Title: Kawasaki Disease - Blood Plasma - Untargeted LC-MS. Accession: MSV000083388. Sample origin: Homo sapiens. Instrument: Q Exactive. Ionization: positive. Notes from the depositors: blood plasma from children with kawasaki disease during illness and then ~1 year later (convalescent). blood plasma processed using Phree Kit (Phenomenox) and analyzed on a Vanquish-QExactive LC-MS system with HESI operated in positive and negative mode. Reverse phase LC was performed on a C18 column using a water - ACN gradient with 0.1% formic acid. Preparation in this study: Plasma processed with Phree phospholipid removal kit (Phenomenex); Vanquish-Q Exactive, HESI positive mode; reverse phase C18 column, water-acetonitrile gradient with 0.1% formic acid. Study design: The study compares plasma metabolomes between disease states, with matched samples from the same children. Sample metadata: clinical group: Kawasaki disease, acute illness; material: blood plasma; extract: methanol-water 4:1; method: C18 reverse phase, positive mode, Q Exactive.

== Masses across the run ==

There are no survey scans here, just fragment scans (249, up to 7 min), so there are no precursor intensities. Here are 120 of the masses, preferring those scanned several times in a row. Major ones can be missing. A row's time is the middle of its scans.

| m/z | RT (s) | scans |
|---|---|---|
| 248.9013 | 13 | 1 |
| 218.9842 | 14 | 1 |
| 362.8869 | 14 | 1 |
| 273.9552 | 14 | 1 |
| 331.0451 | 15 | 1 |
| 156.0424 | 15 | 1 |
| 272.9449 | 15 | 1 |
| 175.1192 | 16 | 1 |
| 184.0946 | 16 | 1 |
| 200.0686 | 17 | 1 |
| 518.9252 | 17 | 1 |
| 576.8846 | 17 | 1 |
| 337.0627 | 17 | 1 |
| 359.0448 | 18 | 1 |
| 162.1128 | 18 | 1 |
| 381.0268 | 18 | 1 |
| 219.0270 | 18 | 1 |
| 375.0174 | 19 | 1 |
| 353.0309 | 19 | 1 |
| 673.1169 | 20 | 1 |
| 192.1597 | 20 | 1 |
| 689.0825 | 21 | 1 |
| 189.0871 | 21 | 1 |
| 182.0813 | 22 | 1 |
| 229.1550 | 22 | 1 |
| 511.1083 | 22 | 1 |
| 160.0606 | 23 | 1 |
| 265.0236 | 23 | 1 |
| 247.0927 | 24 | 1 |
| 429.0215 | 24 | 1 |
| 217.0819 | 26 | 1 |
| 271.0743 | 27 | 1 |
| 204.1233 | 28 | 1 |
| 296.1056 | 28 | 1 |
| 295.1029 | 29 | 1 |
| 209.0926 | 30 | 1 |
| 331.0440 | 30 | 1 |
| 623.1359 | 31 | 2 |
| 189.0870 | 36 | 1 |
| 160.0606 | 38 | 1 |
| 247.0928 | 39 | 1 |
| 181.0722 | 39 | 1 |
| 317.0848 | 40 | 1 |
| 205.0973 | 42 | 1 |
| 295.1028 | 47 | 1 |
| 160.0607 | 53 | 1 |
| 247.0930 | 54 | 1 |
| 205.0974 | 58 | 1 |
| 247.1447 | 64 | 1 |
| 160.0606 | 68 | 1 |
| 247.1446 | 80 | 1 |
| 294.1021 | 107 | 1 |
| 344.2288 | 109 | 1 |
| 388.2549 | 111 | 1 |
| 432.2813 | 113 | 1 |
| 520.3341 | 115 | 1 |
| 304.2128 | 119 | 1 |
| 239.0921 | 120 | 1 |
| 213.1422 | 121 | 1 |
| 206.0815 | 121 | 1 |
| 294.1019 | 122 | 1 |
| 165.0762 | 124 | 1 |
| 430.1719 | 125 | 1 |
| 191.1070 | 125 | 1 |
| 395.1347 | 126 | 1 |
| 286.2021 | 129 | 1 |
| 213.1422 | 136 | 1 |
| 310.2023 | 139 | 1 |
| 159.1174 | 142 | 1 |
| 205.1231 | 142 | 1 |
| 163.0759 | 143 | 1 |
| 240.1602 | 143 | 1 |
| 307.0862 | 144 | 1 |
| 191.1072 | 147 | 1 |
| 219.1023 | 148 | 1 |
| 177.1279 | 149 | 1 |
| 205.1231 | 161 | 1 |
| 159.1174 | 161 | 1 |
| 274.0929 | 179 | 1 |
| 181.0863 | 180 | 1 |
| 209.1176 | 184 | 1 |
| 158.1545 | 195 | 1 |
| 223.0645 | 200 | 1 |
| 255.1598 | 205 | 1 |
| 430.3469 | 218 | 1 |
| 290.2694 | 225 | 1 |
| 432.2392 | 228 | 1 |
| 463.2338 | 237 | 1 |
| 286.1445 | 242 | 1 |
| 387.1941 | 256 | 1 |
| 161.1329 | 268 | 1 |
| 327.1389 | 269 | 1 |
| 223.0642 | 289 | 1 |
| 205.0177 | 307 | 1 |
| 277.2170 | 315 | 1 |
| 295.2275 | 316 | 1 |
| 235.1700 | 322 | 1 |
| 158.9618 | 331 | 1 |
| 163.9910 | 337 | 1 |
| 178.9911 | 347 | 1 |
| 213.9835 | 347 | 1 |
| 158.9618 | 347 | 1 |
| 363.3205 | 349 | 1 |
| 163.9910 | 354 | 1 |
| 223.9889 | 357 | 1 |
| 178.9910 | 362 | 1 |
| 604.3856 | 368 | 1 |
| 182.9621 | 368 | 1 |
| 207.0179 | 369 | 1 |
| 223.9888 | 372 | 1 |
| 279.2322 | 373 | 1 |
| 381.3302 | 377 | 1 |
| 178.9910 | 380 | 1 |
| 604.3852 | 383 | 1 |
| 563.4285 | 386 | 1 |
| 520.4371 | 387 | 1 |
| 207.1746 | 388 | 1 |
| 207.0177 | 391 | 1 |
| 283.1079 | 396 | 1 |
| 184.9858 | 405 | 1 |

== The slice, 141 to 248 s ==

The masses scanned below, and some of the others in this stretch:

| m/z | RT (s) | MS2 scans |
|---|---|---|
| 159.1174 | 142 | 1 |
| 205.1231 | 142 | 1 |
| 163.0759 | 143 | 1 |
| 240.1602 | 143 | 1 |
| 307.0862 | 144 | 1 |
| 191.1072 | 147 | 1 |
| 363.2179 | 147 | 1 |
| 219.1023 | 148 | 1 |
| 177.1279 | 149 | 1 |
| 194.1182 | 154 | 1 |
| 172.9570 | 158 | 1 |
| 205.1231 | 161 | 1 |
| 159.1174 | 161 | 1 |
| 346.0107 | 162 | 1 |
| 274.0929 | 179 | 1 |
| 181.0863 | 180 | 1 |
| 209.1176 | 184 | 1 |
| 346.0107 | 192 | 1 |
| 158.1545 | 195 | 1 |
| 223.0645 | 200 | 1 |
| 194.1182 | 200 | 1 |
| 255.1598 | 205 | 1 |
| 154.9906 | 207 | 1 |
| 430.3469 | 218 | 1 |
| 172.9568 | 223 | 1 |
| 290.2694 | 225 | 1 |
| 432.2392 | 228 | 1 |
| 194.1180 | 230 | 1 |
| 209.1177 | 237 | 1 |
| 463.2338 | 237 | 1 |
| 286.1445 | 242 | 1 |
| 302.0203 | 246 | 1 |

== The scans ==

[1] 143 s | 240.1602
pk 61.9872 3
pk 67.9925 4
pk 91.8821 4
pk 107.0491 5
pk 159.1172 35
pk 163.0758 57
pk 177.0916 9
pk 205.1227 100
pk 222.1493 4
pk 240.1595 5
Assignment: Likely 2-Hydroxyibuprofen, CC(C(=O)O)c1ccc(CC(C)(C)O)cc1 (C13H18O3, [M+NH4]+). (p = 0.81). Class: Phenylpropanoic acids.
Annotated peaks:
- 107.0491 = C7H7O+
- 159.1172 = C12H15+
- 163.0758 = C10H11O2+ (piece *Cc1ccc(C(C)C(=O)O)cc1)
- 177.0916 = C11H13O2+
- 205.1227 = C13H17O2+ loss of H2O + NH3
- 222.1493 = C13H20NO2+ loss of H2O
- 240.1595 = C13H22NO3+ (precursor)
Candidates for C13H18O3 [M+NH4]+, with the chance of each:
- 2-Hydroxyibuprofen, CC(C(=O)O)c1ccc(CC(C)(C)O)cc1 (81%)
- other (19%)

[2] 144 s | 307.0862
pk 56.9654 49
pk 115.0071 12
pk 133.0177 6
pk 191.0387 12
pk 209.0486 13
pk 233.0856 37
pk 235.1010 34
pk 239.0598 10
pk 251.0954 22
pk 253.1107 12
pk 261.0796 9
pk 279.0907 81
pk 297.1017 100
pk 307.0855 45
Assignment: Likely calcium adduct ion: CaC14H19O5+. (p = 0.90)

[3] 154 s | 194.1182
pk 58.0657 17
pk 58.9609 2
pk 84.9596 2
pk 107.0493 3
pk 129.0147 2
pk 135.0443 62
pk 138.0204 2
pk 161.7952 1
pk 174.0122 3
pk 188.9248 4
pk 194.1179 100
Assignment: Likely formula C11H16NO2 ([M]+, ion C11H16NO2+). (p = 0.78).
Annotated peaks:
- 58.0657 = C3H8N+
- 107.0493 = C7H7O+ loss of C4H9NO
- 135.0443 = C8H7O2+ loss of C3H9N
- 194.1179 = C11H16NO2+ (precursor)
Candidates for C11H16NO2 [M]+, with the chance of each:
- (4-carboxyphenyl)methyl-trimethylazanium, C[N+](C)(C)Cc1ccc(C(=O)O)cc1 (48%)
- (3-carboxyphenyl)methyl-trimethylazanium, C[N+](C)(C)Cc1cccc(C(=O)O)c1 (3%)
- other (49%)

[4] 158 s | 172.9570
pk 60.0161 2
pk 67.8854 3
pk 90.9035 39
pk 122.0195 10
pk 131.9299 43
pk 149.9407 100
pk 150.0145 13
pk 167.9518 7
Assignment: Reads as inorganic or metal-containing ion. (p = 0.80)

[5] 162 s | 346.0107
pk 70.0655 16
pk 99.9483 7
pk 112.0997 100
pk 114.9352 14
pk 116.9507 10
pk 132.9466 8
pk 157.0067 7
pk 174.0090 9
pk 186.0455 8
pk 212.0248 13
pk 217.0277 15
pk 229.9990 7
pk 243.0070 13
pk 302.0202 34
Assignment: Mass differences fit CO2 to 302.0202. Small ions: 70.0655 C4H8N+.

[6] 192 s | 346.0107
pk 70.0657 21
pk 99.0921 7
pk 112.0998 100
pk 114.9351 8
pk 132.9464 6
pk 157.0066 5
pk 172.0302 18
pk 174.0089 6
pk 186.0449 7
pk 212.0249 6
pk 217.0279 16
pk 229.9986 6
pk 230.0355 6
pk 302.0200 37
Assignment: Mass differences fit CO2 to 302.0200. Small ions: 99.0921 C5H11N2+, 70.0657 C4H8N+.

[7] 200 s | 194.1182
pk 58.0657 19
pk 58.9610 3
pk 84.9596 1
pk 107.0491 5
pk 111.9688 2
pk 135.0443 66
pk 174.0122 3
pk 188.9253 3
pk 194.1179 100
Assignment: Tentatively (4-carboxyphenyl)methyl-trimethylazanium, C[N+](C)(C)Cc1ccc(C(=O)O)cc1 (C11H16NO2, [M]+). (p = 0.57).
Annotated peaks:
- 58.0657 = C3H8N+
- 107.0491 = C7H7O+ loss of C4H9NO
- 135.0443 = C8H7O2+ loss of C3H9N
- 194.1179 = C11H16NO2+ (precursor)
Candidates for C11H16NO2 [M]+, with the chance of each:
- (4-carboxyphenyl)methyl-trimethylazanium, C[N+](C)(C)Cc1ccc(C(=O)O)cc1 (57%)
- (3-carboxyphenyl)methyl-trimethylazanium, C[N+](C)(C)Cc1cccc(C(=O)O)c1 (6%)
- other (37%)

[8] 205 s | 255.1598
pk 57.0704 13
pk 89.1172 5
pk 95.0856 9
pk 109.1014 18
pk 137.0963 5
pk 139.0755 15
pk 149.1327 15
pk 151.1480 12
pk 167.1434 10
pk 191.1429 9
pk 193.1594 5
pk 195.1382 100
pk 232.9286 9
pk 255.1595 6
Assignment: Likely formula C14H22O4 ([M+H]+, ion C14H23O4+). (p = 0.89).
Annotated peaks:
- 57.0704 = C4H9+
- 95.0856 = C7H11+
- 109.1014 = C8H13+
- 137.0963 = C9H13O+
- 139.0755 = C8H11O2+
- 149.1327 = C11H17+
- 151.1480 = C11H19+
- 167.1434 = C11H19O+ loss of C3H4O3
- 191.1429 = C13H19O+ loss of CH2O2 + H2O
- 193.1594 = C13H21O+ loss of CH2O3
- 195.1382 = C12H19O2+ loss of C2H4O2
- 255.1595 = C14H23O4+ (precursor)

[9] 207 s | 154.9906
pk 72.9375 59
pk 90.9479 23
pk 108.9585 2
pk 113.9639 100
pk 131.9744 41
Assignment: Reads as inorganic or metal-containing ion. (p = 0.80)

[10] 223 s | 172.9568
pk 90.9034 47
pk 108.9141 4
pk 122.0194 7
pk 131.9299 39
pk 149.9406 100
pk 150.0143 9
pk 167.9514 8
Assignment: Reads as inorganic or metal-containing ion. (p = 0.80)

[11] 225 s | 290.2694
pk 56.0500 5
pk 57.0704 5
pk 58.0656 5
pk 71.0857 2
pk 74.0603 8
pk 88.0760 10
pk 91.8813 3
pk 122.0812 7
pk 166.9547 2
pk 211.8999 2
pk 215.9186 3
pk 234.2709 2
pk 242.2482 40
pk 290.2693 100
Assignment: Likely formula C16H35NO3 ([M+H]+, ion C16H36NO3+). (p = 0.87). Class: Organonitrogen compounds.
Annotated peaks:
- 56.0500 = C3H6N+
- 57.0704 = C4H9+
- 58.0656 = C3H8N+
- 71.0857 = C5H11+
- 74.0603 = C3H8NO+
- 88.0760 = C4H10NO+
- 122.0812 = C4H12NO3+
- 242.2482 = C15H32NO+ loss of CH4O2
- 290.2693 = C16H36NO3+ (precursor)
Candidates for C16H35NO3 [M+H]+, with the chance of each:
- N,N-bis(2-hydroxyethyl)dodecan-1-amine oxide, CCCCCCCCCCCC[N+]([O-])(CCO)CCO (49%)
- other (51%)

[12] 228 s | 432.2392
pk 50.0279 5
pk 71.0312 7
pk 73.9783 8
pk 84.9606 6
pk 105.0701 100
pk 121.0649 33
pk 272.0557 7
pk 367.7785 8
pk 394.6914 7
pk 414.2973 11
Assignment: Ion formula probably C24H34NO6+. (p = 0.83).
Annotated peaks:
- 105.0701 = C8H9+
- 121.0649 = C8H9O+

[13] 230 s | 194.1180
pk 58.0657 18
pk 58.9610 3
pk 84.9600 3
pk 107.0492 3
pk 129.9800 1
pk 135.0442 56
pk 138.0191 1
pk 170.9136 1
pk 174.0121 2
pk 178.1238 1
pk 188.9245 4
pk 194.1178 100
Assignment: Tentatively (4-carboxyphenyl)methyl-trimethylazanium, C[N+](C)(C)Cc1ccc(C(=O)O)cc1 (C11H16NO2, [M]+). (p = 0.57).
Annotated peaks:
- 58.0657 = C3H8N+
- 107.0492 = C7H7O+ loss of C4H9NO
- 135.0442 = C8H7O2+ loss of C3H9N
- 194.1178 = C11H16NO2+ (precursor)
Candidates for C11H16NO2 [M]+, with the chance of each:
- (4-carboxyphenyl)methyl-trimethylazanium, C[N+](C)(C)Cc1ccc(C(=O)O)cc1 (57%)
- (3-carboxyphenyl)methyl-trimethylazanium, C[N+](C)(C)Cc1cccc(C(=O)O)c1 (6%)
- other (37%)

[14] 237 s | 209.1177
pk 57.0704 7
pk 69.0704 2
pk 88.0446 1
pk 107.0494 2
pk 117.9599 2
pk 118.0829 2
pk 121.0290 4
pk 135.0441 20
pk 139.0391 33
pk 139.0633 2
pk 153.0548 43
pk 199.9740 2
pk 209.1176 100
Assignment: Likely formula C12H16O3 ([M+H]+, ion C12H17O3+). (p = 0.85).
Annotated peaks:
- 57.0704 = C4H9+
- 121.0290 = C7H5O2+ loss of C5H12O
- 135.0441 = C8H7O2+ loss of C4H10O
- 139.0391 = C7H7O3+ loss of C5H10
- 153.0548 = C8H9O3+ loss of C4H8
- 209.1176 = C12H17O3+ (precursor)

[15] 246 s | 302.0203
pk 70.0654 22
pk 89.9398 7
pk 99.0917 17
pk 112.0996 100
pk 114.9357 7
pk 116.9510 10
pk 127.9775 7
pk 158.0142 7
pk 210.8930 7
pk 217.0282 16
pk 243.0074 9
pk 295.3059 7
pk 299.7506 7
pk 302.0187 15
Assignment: Small ions: 99.0917 C5H11N2+, 70.0654 C4H8N+.

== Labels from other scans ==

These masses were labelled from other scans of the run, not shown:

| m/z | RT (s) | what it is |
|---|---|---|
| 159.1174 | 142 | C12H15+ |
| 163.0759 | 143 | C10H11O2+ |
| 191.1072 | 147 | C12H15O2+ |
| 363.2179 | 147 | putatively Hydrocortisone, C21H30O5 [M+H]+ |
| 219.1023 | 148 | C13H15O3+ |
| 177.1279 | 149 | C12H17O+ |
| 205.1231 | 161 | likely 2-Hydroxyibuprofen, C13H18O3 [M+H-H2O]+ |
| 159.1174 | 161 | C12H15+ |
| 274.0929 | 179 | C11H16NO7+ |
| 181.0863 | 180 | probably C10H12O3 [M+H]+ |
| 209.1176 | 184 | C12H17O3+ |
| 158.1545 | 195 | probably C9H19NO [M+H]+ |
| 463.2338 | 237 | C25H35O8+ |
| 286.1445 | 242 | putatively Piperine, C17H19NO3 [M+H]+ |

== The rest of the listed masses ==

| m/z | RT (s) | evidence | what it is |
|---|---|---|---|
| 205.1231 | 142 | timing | probably [M+H-H2O]+ of the molecule that gives 240.1602 (likely 2-Hydroxyibuprofen) |
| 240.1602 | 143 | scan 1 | likely 2-Hydroxyibuprofen, C13H18O3 [M+NH4]+ |
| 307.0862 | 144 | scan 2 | probably a calcium adduct ion |
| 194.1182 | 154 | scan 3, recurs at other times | probably C11H16NO2 [M]+ (perhaps background, or a peak's tail) |
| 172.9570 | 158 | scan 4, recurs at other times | probably an inorganic or metal-containing ion (perhaps background, or a peak's tail) |
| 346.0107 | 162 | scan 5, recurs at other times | not assigned (perhaps background, or a peak's tail) |
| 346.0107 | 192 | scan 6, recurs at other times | not assigned (perhaps background, or a peak's tail) |
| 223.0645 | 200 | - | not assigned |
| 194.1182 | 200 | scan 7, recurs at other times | tentatively (4-carboxyphenyl)methyl-trimethylazanium, C11H16NO2 [M]+, usually a lab contaminant (perhaps background, or a peak's tail) |
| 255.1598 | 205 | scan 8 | probably C14H22O4 [M+H]+ |
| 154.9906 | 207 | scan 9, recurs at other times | probably an inorganic or metal-containing ion (perhaps background, or a peak's tail) |
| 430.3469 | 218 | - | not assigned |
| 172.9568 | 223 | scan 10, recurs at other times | probably an inorganic or metal-containing ion (perhaps background, or a peak's tail) |
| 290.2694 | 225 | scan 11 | probably C16H35NO3 [M+H]+ |
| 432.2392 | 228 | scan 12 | tentatively C24H34NO6+ |
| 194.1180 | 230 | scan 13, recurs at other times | tentatively (4-carboxyphenyl)methyl-trimethylazanium, C11H16NO2 [M]+, usually a lab contaminant (perhaps background, or a peak's tail) |
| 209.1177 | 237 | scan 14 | probably C12H16O3 [M+H]+ |
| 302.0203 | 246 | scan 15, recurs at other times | not assigned (perhaps background, or a peak's tail) |

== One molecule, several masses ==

- At 143 s, 2 masses probably come from one molecule, likely 2-Hydroxyibuprofen (C13H18O3): 240.1602 [M+NH4]+ and 205.1231 [M+H-H2O]+.